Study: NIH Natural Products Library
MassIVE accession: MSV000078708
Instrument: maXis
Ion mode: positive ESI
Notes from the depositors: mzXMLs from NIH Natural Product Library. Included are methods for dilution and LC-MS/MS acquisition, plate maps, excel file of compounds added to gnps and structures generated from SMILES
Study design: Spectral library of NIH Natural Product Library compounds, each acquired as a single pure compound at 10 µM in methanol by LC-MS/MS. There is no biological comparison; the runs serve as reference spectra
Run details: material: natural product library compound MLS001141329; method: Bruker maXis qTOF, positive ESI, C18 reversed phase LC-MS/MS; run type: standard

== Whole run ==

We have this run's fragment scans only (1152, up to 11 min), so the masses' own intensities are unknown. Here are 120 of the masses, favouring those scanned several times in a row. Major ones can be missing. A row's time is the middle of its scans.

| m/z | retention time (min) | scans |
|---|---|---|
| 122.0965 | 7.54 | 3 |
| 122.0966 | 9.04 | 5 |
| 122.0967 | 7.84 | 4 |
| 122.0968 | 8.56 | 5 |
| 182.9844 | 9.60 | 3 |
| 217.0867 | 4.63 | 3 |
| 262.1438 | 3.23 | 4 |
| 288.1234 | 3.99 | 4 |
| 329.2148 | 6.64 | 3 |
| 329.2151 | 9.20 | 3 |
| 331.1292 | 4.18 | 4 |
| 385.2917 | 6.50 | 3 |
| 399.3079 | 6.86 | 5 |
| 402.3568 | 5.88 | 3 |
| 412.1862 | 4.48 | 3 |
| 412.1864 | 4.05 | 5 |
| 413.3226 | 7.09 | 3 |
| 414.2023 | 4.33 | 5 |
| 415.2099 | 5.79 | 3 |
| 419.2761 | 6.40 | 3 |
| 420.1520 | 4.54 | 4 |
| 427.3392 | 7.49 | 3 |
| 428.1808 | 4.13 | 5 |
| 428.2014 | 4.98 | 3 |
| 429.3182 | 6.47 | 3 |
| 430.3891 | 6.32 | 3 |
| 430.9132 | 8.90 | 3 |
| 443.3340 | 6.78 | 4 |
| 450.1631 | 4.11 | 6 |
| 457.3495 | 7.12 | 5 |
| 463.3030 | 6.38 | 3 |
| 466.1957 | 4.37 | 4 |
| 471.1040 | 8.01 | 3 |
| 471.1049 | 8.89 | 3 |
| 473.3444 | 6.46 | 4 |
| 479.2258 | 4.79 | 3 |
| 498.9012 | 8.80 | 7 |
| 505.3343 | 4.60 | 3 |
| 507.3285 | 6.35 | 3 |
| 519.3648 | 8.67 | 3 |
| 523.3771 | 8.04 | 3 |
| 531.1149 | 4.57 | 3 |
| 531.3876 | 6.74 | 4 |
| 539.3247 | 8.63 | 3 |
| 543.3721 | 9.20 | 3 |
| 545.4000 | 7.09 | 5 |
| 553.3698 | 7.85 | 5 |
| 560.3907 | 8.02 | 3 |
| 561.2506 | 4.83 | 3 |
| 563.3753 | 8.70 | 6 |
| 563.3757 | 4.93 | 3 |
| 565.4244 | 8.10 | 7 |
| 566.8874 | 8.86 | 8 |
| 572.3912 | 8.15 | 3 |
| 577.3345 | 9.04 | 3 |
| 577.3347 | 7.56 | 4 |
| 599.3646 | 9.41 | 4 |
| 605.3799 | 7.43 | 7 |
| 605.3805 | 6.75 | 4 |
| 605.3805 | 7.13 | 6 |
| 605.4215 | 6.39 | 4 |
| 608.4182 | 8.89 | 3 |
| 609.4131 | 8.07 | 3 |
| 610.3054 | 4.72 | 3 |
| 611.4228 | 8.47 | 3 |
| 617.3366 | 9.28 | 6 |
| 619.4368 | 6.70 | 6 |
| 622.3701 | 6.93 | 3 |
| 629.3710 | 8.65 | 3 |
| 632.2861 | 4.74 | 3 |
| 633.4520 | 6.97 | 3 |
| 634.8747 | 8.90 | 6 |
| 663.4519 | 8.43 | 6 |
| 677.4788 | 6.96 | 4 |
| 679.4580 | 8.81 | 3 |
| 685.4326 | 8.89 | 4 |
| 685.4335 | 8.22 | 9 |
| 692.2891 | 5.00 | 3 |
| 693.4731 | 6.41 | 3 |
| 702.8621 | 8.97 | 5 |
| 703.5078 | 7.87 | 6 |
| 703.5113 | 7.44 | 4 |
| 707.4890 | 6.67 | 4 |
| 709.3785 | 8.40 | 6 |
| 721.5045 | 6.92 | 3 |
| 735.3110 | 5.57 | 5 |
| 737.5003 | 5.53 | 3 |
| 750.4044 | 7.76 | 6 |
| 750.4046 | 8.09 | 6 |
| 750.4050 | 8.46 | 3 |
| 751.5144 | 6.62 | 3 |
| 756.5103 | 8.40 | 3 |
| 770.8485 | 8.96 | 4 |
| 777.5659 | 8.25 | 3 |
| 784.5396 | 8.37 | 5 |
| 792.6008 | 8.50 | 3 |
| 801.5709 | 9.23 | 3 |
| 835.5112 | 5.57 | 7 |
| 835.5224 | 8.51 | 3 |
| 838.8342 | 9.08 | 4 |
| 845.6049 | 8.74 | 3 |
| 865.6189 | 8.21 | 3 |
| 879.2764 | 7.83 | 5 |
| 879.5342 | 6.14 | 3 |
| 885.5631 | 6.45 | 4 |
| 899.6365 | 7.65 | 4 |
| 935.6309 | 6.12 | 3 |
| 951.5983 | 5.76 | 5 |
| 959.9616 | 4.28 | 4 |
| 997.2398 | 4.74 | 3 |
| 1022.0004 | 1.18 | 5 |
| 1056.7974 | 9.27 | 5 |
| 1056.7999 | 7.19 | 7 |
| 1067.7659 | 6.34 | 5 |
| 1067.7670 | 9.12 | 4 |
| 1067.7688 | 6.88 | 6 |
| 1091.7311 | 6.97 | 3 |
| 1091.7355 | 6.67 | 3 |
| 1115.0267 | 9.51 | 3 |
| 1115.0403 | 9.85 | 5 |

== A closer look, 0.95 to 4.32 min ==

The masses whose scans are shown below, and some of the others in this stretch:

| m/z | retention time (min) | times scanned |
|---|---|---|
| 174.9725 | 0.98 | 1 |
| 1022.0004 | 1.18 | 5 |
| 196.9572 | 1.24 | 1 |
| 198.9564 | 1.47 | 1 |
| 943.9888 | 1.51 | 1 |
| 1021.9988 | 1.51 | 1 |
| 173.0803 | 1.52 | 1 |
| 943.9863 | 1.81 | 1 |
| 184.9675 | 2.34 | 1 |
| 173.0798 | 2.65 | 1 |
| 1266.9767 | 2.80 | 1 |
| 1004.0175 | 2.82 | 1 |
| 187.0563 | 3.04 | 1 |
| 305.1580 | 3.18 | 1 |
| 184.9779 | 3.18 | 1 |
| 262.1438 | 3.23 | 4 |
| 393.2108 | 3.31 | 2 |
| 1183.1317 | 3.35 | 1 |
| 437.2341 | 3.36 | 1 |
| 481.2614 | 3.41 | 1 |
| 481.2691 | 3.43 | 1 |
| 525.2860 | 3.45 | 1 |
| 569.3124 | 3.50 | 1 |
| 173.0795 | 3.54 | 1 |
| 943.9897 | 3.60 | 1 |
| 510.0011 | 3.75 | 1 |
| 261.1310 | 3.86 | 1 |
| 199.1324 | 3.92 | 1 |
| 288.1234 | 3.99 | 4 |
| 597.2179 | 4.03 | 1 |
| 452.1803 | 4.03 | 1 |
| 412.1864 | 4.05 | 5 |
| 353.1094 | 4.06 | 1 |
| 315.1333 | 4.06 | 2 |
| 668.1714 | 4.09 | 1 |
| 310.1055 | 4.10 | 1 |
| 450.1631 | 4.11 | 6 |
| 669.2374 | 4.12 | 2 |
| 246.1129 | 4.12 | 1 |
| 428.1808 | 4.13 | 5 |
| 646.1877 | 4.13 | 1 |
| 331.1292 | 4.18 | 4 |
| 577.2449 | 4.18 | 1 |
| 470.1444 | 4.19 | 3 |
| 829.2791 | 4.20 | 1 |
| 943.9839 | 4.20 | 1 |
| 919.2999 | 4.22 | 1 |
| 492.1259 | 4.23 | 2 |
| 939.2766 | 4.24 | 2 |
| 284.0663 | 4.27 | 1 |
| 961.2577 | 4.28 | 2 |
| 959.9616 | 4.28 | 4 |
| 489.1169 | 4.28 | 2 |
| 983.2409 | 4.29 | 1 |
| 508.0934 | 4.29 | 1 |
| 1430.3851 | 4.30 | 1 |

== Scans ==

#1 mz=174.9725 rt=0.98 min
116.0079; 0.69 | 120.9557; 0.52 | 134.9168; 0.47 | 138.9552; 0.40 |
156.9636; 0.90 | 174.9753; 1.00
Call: Best ion formula, uncertain: C2H7O5S2+. A better scan would help confirm this.

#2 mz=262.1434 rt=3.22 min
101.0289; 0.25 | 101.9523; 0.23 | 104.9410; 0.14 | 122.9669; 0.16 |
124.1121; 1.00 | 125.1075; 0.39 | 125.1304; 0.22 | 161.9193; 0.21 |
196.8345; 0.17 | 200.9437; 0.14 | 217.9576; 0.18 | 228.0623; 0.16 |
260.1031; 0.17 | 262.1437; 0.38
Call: Best ion formula, uncertain: C15H20NO3+. A better scan would help confirm this. Some main peaks are unassigned, so the spectrum may be mixed.

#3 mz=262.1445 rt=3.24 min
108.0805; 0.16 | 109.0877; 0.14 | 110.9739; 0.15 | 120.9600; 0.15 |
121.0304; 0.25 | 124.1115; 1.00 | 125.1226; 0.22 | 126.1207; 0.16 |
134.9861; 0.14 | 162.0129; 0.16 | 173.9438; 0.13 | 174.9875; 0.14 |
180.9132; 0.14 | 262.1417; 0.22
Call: Tentatively Cochlearine, CN1C2CCC1CC(OC(=O)c1cccc(O)c1)C2 (C15H19NO3, [M+H]+).

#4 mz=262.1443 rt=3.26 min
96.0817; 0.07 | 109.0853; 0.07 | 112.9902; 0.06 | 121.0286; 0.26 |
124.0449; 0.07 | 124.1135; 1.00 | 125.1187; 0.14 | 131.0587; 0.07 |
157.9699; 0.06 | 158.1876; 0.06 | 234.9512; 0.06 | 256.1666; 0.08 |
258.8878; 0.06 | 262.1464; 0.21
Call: C15H20NO3+; most likely C15H19NO3 as [M+H]+. No structure assigned. Estimated probability 0.86. Likely class: Benzene and substituted derivatives.
Candidates for C15H19NO3 [M+H]+, with the chance of each:
  43% Cochlearine, CN1C2CCC1CC(OC(=O)c1cccc(O)c1)C2
  9% O-(4-Hydroxybenzoyl)tropine, CN1C2CCC1CC(OC(=O)c1ccc(O)cc1)C2
  48% none of these
Assigned peaks:
  262.1464 = C15H20NO3+ (precursor)
  124.1135 = C8H14N+
  121.0286 = C7H5O2+
  96.0817 = C6H10N+

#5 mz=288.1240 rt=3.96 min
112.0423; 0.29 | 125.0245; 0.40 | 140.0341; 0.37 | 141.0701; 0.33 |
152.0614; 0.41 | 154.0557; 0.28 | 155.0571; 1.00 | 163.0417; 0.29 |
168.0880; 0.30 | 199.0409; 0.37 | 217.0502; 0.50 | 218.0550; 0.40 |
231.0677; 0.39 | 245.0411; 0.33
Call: Likely Pyrophen, COc1cc(C(Cc2ccccc2)NC(C)=O)oc(=O)c1 (C16H17NO4, [M+H]+). Estimated probability 0.83. Likely class: Kavalactones.
Candidates for C16H17NO4 [M+H]+, with the chance of each:
  83% Pyrophen, COc1cc(C(Cc2ccccc2)NC(C)=O)oc(=O)c1
  17% none of these
Assigned peaks:
  231.0677 = C13H11O4+
  217.0502 = C12H9O4+
  199.0409 = C12H7O3+
  141.0701 = C11H9+
  140.0341 = C6H6NO3+
  125.0245 = C6H5O3+ (piece *c1cc(OC)cc(=O)o1)

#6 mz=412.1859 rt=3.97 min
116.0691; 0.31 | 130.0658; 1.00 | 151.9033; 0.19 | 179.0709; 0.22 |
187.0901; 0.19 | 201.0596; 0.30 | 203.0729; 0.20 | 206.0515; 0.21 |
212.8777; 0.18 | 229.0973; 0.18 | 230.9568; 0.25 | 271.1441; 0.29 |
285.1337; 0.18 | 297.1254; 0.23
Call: Best ion formula, uncertain: C22H26N3O5+. A better scan would help confirm this. Estimated probability 0.81.
Assigned peaks:
  297.1254 = C17H17N2O3+
  271.1441 = C16H19N2O2+
  229.0973 = C13H13N2O2+
  179.0709 = C10H11O3+
  130.0658 = C9H8N+
  116.0691 = C5H10NO2+

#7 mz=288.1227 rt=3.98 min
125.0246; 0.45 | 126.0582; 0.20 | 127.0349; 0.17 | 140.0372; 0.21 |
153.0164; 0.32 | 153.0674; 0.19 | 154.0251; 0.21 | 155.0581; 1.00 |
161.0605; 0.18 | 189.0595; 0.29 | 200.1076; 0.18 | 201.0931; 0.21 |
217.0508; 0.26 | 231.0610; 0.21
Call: Likely Pyrophen, COc1cc(C(Cc2ccccc2)NC(C)=O)oc(=O)c1 (C16H17NO4, [M+H]+). Estimated probability 0.83. Likely class: Kavalactones.
Candidates for C16H17NO4 [M+H]+, with the chance of each:
  83% Pyrophen, COc1cc(C(Cc2ccccc2)NC(C)=O)oc(=O)c1
  17% none of these
Assigned peaks:
  217.0508 = C12H9O4+
  201.0931 = C13H13O2+
  200.1076 = C13H14NO+
  161.0605 = C10H9O2+
  125.0246 = C6H5O3+ (piece *c1cc(OC)cc(=O)o1)

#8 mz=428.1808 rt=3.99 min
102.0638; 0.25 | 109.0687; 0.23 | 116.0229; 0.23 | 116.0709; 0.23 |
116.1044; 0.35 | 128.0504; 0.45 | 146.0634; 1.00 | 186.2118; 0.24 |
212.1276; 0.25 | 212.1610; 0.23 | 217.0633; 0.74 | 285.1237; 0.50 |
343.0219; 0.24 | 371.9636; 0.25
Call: Best ion formula, uncertain: C22H26N3O6+. A better scan would help confirm this.

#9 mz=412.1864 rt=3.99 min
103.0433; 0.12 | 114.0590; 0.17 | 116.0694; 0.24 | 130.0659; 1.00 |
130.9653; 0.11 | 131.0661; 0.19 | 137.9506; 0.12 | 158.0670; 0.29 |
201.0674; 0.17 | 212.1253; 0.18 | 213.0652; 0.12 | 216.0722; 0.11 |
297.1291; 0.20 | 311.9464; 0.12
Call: Best ion formula, uncertain: C22H26N3O5+. A better scan would help confirm this. Estimated probability 0.80.
Assigned peaks:
  213.0652 = C12H9N2O2+
  212.1253 = C6H18N3O5+
  201.0674 = C11H9N2O2+
  130.0659 = C9H8N+
  116.0694 = C5H10NO2+

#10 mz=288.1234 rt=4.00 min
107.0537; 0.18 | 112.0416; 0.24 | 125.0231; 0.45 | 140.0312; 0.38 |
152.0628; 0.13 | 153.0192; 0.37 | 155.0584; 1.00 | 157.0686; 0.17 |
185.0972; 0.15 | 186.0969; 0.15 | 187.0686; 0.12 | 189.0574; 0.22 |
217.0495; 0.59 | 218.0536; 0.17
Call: Likely Pyrophen, COc1cc(C(Cc2ccccc2)NC(C)=O)oc(=O)c1 (C16H17NO4, [M+H]+). Estimated probability 0.83. Likely class: Kavalactones.
Candidates for C16H17NO4 [M+H]+, with the chance of each:
  83% Pyrophen, COc1cc(C(Cc2ccccc2)NC(C)=O)oc(=O)c1
  17% none of these
Assigned peaks:
  217.0495 = C12H9O4+
  185.0972 = C13H13O+
  153.0192 = C7H5O4+
  125.0231 = C6H5O3+ (piece *c1cc(OC)cc(=O)o1)

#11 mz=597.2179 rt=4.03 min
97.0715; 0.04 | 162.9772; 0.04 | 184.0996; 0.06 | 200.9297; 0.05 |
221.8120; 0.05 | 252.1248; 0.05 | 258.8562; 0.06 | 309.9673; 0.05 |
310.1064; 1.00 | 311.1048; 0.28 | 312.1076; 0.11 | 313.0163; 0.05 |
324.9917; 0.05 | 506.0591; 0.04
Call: Appears at about the same time as scan 5, and the two masses fit one molecule, C16H17NO4, as [M+H]+ there and [2M+Na]+ here. Likely Pyrophen, COc1cc(C(Cc2ccccc2)NC(C)=O)oc(=O)c1 (C16H17NO4, [2M+Na]+). This ion alone may not settle the call. Estimated probability 0.78.
Assigned peaks:
  252.1248 = C13H18NO4+
  162.9772 = C4N2NaO4+

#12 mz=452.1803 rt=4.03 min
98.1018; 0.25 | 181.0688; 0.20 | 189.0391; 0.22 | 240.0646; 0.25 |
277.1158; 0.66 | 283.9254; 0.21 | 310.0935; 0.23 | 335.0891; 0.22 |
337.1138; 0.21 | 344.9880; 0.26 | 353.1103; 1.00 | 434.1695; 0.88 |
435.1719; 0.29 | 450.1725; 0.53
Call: Mass differences fit H2O to 434.1695. Ranked ion formulas (unconfirmed): C24H26N3O6+ 0.46. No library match.

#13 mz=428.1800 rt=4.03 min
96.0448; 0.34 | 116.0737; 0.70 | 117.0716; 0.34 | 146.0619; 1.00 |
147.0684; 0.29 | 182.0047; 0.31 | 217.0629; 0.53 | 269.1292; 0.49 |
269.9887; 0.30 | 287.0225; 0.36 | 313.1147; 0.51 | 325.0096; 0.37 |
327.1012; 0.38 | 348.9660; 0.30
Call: Best ion formula, uncertain: C22H26N3O6+. A better scan would help confirm this. Some main peaks are unassigned, so the spectrum may be mixed.

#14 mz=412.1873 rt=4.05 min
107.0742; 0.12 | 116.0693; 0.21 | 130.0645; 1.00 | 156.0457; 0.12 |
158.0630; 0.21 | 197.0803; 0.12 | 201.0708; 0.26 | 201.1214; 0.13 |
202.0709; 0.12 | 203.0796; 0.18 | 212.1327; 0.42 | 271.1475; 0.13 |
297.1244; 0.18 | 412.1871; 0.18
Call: Best ion formula, uncertain: C22H26N3O5+. Estimated probability 0.83.
Assigned peaks:
  412.1871 = C22H26N3O5+ (precursor)
  297.1244 = C17H17N2O3+
  202.0709 = C8H12NO5+
  201.0708 = C16H9+
  197.0803 = C10H13O4+
  156.0457 = C10H6NO+
  130.0645 = C9H8N+
  116.0693 = C5H10NO2+

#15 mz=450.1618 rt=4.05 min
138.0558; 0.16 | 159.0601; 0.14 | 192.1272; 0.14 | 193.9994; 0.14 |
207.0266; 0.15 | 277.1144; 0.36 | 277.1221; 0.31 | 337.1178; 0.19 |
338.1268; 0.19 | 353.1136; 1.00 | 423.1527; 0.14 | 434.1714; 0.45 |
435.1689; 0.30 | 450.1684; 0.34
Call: Mass differences fit HCN to 423.1527. Formula: undetermined. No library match.

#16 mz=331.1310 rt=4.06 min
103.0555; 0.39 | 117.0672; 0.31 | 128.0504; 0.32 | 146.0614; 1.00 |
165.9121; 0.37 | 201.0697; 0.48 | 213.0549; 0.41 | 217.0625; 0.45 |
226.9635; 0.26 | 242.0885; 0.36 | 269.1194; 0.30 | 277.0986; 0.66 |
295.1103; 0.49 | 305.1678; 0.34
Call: Mass differences fit 2 H2O to 295.1103, 3 H2O to 277.0986, C8H13NO5 to 128.0504. Ranked ion formulas (unconfirmed): C17H19N2O5+ 0.10. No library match.

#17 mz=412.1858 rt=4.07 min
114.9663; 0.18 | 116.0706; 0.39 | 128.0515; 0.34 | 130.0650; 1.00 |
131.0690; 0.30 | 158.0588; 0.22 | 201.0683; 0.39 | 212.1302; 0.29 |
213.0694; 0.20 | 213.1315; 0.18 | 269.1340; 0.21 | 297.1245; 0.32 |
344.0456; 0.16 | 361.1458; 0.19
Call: Best ion formula, uncertain: C22H26N3O5+. A better scan would help confirm this. Estimated probability 0.81.
Assigned peaks:
  297.1245 = C17H17N2O3+
  269.1340 = C21H17+
  213.0694 = C17H9+
  212.1302 = C11H18NO3+
  158.0588 = C10H8NO+
  130.0650 = C9H8N+
  128.0515 = C9H6N+
  116.0706 = C5H10NO2+

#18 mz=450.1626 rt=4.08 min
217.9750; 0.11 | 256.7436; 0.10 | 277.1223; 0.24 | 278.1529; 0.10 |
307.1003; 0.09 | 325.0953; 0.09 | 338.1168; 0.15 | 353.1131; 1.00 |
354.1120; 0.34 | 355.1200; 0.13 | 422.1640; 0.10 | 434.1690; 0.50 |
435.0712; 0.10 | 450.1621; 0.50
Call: Best ion formula, uncertain: C22H25N3NaO6+. This ion alone may not settle the call. Estimated probability 0.76.
Assigned peaks:
  450.1621 = C22H25N3NaO6+ (precursor)
  307.1003 = C19H15O4+

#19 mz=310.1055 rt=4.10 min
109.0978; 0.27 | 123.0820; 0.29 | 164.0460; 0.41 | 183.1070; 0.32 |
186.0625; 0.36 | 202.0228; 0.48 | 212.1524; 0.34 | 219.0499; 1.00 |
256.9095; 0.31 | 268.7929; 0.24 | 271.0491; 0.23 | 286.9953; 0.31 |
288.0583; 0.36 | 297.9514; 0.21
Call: The ion is C16H17NNaO4+. This ion alone may not settle the call.

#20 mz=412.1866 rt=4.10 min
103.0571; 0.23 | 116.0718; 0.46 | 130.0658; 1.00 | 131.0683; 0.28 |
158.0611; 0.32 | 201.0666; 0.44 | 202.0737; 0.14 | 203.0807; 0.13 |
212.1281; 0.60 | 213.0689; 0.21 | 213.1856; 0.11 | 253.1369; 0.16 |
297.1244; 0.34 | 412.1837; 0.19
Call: Best ion formula, uncertain: C22H26N3O5+. Estimated probability 0.83.
Assigned peaks:
  412.1837 = C22H26N3O5+ (precursor)
  297.1244 = C17H17N2O3+
  253.1369 = C16H17N2O+
  212.1281 = C11H18NO3+
  203.0807 = C11H11N2O2+
  201.0666 = C11H9N2O2+
  158.0611 = C10H8NO+
  130.0658 = C9H8N+
  116.0718 = C5H10NO2+

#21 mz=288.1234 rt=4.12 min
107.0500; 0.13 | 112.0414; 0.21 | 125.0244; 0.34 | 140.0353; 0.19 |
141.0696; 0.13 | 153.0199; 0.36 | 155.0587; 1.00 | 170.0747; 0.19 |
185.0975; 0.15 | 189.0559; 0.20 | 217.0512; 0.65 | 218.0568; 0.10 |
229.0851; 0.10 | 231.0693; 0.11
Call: Level 3: C16H17NO4 | [M+H]+ | Pyrophen or isomer | c1(=O)cc(OC)cc(C(Cc2ccccc2)NC(C)=O)o1.
Assigned peaks:
  229.0851 = C14H13O3+
  217.0512 = C12H9O4+
  189.0559 = C11H9O3+
  185.0975 = C13H13O+
  153.0199 = C7H5O4+
  141.0696 = C11H9+
  140.0353 = C6H6NO3+
  125.0244 = C6H5O3+
  112.0414 = C5H6NO2+

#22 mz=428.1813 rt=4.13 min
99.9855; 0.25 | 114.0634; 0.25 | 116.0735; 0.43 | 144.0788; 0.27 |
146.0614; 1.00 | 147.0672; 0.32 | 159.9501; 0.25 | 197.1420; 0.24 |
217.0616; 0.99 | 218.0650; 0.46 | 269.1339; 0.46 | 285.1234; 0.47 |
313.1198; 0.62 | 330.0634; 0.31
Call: Best ion formula, uncertain: C22H26N3O6+. A better scan would help confirm this. Estimated probability 0.81.
Assigned peaks:
  313.1198 = C17H17N2O4+
  285.1234 = C16H17N2O3+
  269.1339 = C21H17+
  217.0616 = C11H9N2O3+
  146.0614 = C9H8NO+

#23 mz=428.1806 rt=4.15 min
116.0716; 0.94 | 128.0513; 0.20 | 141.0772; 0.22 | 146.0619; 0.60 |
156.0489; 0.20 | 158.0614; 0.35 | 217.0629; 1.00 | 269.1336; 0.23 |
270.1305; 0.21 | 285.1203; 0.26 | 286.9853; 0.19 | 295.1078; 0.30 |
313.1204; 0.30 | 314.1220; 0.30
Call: Best ion formula, uncertain: C22H26N3O6+. Estimated probability 0.83.
Assigned peaks:
  314.1220 = C21H16NO2+
  313.1204 = C17H17N2O4+
  295.1078 = C17H15N2O3+
  270.1305 = C20H16N+
  269.1336 = C21H17+
  158.0614 = C10H8NO+
  156.0489 = C3H10NO6+
  146.0619 = C9H8NO+
  128.0513 = C9H6N+
  116.0716 = C5H10NO2+

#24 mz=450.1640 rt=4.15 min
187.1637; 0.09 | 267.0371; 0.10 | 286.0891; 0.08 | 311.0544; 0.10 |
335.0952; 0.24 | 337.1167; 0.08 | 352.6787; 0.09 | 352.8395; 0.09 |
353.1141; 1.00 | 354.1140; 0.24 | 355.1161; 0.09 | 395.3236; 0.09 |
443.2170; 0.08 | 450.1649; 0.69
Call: Best ion formula, uncertain: C22H25N3NaO6+. This ion alone may not settle the call. Estimated probability 0.81.
Assigned peaks:
  450.1649 = C22H25N3NaO6+ (precursor)
  335.0952 = C20H15O5+
  286.0891 = C19H12NO2+
  267.0371 = C12H8N2NaO4+

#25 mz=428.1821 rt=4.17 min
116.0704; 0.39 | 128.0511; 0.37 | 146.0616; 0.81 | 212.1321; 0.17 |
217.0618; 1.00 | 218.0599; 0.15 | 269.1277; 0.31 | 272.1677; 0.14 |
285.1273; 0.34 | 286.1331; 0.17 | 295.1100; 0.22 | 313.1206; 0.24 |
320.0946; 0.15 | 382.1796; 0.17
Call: Best ion formula, uncertain: C22H26N3O6+. A better scan would help confirm this. Estimated probability 0.81.
Assigned peaks:
  382.1796 = C21H24N3O4+
  320.0946 = C19H14NO4+
  313.1206 = C17H17N2O4+
  295.1100 = C17H15N2O3+
  286.1331 = C19H16N3+
  272.1677 = C17H22NO2+
  269.1277 = C16H17N2O2+
  218.0599 = C15H8NO+
  217.0618 = C11H9N2O3+
  146.0616 = C9H8NO+
  128.0511 = C9H6N+
  116.0704 = C5H10NO2+

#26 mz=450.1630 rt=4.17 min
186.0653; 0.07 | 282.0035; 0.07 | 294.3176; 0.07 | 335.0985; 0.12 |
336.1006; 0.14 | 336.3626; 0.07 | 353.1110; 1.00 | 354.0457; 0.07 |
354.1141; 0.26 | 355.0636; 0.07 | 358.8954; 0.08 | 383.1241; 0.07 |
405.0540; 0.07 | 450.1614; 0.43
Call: Best ion formula, uncertain: C22H25N3NaO6+. This ion alone may not settle the call. Estimated probability 0.80.
Assigned peaks:
  450.1614 = C22H25N3NaO6+ (precursor)
  335.0985 = C17H16N2NaO4+

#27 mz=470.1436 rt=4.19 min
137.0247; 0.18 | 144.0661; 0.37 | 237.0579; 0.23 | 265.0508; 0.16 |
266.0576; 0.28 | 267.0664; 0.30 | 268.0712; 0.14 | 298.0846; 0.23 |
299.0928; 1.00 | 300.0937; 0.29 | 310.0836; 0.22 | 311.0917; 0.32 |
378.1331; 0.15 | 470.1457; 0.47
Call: Level 3: C24H23NO9 | [M+H]+ | COc1ccc(C=C2Oc3cc(OCC(=O)N4CC(O)CC4C(=O)O)ccc3C2=O)cc1OC or isomer.
Assigned peaks:
  470.1457 = C24H24NO9+ (precursor)
  378.1331 = C22H20NO5+
  311.0917 = C18H15O5+
  299.0928 = C17H15O5+
  267.0664 = C16H11O4+
  265.0508 = C16H9O4+
  144.0661 = C6H10NO3+
  137.0247 = C7H5O3+

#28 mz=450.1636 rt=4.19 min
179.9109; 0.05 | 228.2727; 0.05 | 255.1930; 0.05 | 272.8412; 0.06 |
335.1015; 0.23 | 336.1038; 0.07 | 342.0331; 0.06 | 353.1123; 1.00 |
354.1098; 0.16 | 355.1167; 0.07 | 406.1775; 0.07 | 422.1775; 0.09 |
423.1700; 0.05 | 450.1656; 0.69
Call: Best ion formula, uncertain: C22H25N3NaO6+. This ion alone may not settle the call. Estimated probability 0.79.
Assigned peaks:
  450.1656 = C22H25N3NaO6+ (precursor)
  406.1775 = C21H25N3NaO4+

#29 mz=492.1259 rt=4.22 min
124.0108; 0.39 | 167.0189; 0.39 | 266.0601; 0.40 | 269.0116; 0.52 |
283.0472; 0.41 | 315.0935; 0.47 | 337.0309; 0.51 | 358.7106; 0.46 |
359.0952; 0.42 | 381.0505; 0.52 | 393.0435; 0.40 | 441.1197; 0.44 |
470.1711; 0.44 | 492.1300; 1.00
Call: Comes out with scan 27, and together they fit one molecule, C24H23NO9, as [M+H]+ there and [M+Na]+ here. Likely COc1ccc(C=C2Oc3cc(OCC(=O)N4CC(O)CC4C(=O)O)ccc3C2=O)cc1OC or a close isomer (C24H23NO9, [M+Na]+). Estimated probability 0.78. Likely class: Aurone flavonoids. This ion alone may not settle the call.
Assigned peaks:
  492.1300 = C24H23NNaO9+ (precursor)
  359.0952 = C22H15O5+
  337.0309 = C16H10NaO7+
  283.0472 = C12H11O8+
  167.0189 = C4H7O7+

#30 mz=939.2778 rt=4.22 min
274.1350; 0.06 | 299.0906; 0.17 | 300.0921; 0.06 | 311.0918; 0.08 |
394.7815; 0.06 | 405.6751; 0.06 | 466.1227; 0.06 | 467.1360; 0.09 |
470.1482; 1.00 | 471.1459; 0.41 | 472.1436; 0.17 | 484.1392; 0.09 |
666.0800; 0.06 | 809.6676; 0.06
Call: Elutes with scan 29, and together they fit one molecule, C24H23NO9, as [M+Na]+ there and [2M+H]+ here. [2M+H]+ of C24H23NO9; a weak lead is COc1ccc(C=C2Oc3cc(OCC(=O)N4CC(O)CC4C(=O)O)ccc3C2=O)cc1OC or something close to it. Estimated probability 0.69. Likely class: Aurone flavonoids. This ion alone may not settle the call.
Assigned peaks:
  666.0800 = C30H20NO17+

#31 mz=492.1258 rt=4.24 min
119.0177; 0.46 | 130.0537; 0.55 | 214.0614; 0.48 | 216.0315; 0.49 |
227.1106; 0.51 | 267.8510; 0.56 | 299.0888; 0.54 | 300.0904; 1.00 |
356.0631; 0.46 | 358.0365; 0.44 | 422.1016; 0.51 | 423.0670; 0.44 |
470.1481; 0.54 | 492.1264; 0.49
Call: Elutes with scan 27, and together they fit one molecule, C24H23NO9, as [M+H]+ there and [M+Na]+ here. Likely COc1ccc(C=C2Oc3cc(OCC(=O)N4CC(O)CC4C(=O)O)ccc3C2=O)cc1OC or a close isomer (C24H23NO9, [M+Na]+). Estimated probability 0.76. Likely class: Aurone flavonoids. This ion alone may not settle the call.
Assigned peaks:
  492.1264 = C24H23NNaO9+ (precursor)
  423.0670 = C20H16NaO9+
  300.0904 = C16H14NO5+
  216.0315 = C11H6NO4+
  214.0614 = C14H9NNa+

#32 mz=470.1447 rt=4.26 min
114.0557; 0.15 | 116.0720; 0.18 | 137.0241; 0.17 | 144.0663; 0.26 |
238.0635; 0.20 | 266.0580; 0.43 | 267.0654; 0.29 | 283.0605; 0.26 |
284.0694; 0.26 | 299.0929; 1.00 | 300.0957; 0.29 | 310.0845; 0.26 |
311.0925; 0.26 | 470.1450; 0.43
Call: Appears at about the same time as scan 29, and together they fit one molecule, C24H23NO9, as [M+Na]+ there and [M+H]+ here. C24H23NO9, [M+H]+, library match (level 2). SMILES COc1ccc(C=C2Oc3cc(OCC(=O)N4CC(O)CC4C(=O)O)ccc3C2=O)cc1OC. (Phenylpropanoids and polyketides > Aurone flavonoids).
Assigned peaks:
  470.1450 = C24H24NO9+ (precursor)
  311.0925 = C18H15O5+ (piece *COc1ccc2c(c1)OC(=Cc1ccc(OC)c(OC)c1)C2=O)
  299.0929 = C17H15O5+ (piece *Oc1ccc2c(c1)OC(=Cc1ccc(OC)c(OC)c1)C2=O)
  283.0605 = C16H11O5+
  267.0654 = C16H11O4+
  144.0663 = C6H10NO3+
  137.0241 = C7H5O3+
  116.0720 = C5H10NO2+
  114.0557 = C5H8NO2+

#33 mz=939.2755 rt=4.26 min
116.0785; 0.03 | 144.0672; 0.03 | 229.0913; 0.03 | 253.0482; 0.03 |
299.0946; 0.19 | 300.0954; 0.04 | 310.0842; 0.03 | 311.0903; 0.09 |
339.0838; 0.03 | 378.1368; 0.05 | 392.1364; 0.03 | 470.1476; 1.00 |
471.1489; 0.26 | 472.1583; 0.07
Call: Comes out with scan 29, and the two masses fit one molecule, C24H23NO9, as [M+Na]+ there and [2M+H]+ here. [2M+H]+ of C24H23NO9; a weak lead is COc1ccc(C=C2Oc3cc(OCC(=O)N4CC(O)CC4C(=O)O)ccc3C2=O)cc1OC or something close to it. This ion alone may not settle the call. Estimated probability 0.50.

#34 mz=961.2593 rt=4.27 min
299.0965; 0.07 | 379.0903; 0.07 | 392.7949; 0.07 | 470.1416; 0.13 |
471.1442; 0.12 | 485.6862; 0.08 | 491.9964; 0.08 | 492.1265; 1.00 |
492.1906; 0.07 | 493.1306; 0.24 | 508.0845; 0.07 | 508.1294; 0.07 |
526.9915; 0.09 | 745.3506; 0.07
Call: Elutes with scan 29, and the two masses fit one molecule, C24H23NO9, as [M+Na]+ there and [2M+Na]+ here. Likely COc1ccc(C=C2Oc3cc(OCC(=O)N4CC(O)CC4C(=O)O)ccc3C2=O)cc1OC or a close isomer (C24H23NO9, [2M+Na]+). Estimated probability 0.77. Likely class: Aurone flavonoids. This ion alone may not settle the call.
Assigned peaks:
  299.0965 = C10H19O10+

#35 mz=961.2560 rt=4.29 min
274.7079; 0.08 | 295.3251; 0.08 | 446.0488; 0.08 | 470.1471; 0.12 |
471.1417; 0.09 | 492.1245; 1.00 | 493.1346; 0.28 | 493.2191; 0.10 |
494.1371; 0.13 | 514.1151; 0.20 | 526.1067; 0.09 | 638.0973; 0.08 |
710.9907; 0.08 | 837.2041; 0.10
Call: Comes out with scan 29, and the two masses fit one molecule, C24H23NO9, as [M+Na]+ there and [2M+Na]+ here. Likely COc1ccc(C=C2Oc3cc(OCC(=O)N4CC(O)CC4C(=O)O)ccc3C2=O)cc1OC or a close isomer (C24H23NO9, [2M+Na]+). Estimated probability 0.74. Likely class: Aurone flavonoids. This ion alone may not settle the call.

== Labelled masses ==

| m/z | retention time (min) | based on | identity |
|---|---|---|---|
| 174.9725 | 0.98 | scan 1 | tentatively C2H7O5S2+ |
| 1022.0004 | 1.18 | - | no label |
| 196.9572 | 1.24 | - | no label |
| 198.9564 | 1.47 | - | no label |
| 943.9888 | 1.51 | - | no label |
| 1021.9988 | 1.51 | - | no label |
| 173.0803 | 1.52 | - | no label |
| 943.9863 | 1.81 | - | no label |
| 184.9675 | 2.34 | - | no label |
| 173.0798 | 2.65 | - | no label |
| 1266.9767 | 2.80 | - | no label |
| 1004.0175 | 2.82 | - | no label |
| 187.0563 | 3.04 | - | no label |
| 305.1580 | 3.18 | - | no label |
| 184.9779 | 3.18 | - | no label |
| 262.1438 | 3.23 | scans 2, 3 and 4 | tentatively Cochlearine, C15H19NO3 [M+H]+ |
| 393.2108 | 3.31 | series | probably a PEG-type polymer or detergent, one of a series with steps of C2H4O |
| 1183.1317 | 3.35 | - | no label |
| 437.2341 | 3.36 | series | probably a PEG-type polymer or detergent, one of a series with steps of C2H4O |
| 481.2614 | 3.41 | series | probably a PEG-type polymer or detergent, one of a series with steps of C2H4O |
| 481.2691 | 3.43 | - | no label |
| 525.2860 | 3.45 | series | probably a PEG-type polymer or detergent, one of a series with steps of C2H4O |
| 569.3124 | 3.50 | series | probably a PEG-type polymer or detergent, one of a series with steps of C2H4O |
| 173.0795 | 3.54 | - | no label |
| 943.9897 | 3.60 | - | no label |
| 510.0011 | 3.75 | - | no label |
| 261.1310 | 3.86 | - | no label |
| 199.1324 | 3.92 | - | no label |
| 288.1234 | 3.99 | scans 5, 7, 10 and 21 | likely Pyrophen, C16H17NO4 [M+H]+ |
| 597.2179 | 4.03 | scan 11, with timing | probably [2M+Na]+ of the molecule that gives 288.1234 (likely Pyrophen) |
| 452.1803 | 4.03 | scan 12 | no label |
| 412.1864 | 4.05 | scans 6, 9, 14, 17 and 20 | tentatively C22H26N3O5+ |
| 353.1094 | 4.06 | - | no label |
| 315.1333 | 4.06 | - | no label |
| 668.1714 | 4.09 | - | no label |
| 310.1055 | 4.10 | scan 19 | probably C16H17NNaO4+ |
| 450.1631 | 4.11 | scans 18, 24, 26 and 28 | tentatively C22H25N3NaO6+ |
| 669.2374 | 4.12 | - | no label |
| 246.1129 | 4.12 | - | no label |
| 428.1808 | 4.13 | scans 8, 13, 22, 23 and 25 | tentatively C22H26N3O6+ |
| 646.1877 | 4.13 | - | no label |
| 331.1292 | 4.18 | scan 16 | no label |
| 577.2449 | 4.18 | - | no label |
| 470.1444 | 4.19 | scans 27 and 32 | putatively COc1ccc(C=C2Oc3cc(OCC(=O)N4CC(O)CC4C(=O)O)ccc3C2=O)cc1OC, C24H23NO9 [M+H]+ |
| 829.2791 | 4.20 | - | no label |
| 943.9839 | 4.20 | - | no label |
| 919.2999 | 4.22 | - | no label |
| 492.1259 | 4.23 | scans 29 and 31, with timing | probably [M+Na]+ of the molecule that gives 470.1444 (C24H23NO9) |
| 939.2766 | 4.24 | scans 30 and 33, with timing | probably [2M+H]+ of the molecule that gives 470.1444 (C24H23NO9) |
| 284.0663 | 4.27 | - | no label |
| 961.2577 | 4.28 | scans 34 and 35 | likely COc1ccc(C=C2Oc3cc(OCC(=O)N4CC(O)CC4C(=O)O)ccc3C2=O)cc1OC or an isomer, C24H23NO9 [2M+Na]+ |
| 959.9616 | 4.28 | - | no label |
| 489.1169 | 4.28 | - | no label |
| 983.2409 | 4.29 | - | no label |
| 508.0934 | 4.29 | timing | probably [M+K]+ of the molecule that gives 961.2577 (C24H23NO9) |
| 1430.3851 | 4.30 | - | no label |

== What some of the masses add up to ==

- At 3.99 min, 2 masses probably come from one molecule, likely Pyrophen (C16H17NO4): 288.1234 [M+H]+ and 597.2179 [2M+Na]+.
- At 4.19 min, 3 masses probably come from one molecule, putatively COc1ccc(C=C2Oc3cc(OCC(=O)N4CC(O)CC4C(=O)O)ccc3C2=O)cc1OC (C24H23NO9): 470.1444 [M+H]+, 492.1259 [M+Na]+ and 939.2766 [2M+H]+.
- At 4.28 min, 2 masses probably come from one molecule, likely COc1ccc(C=C2Oc3cc(OCC(=O)N4CC(O)CC4C(=O)O)ccc3C2=O)cc1OC or an isomer (C24H23NO9): 961.2577 [2M+Na]+ and 508.0934 [M+K]+.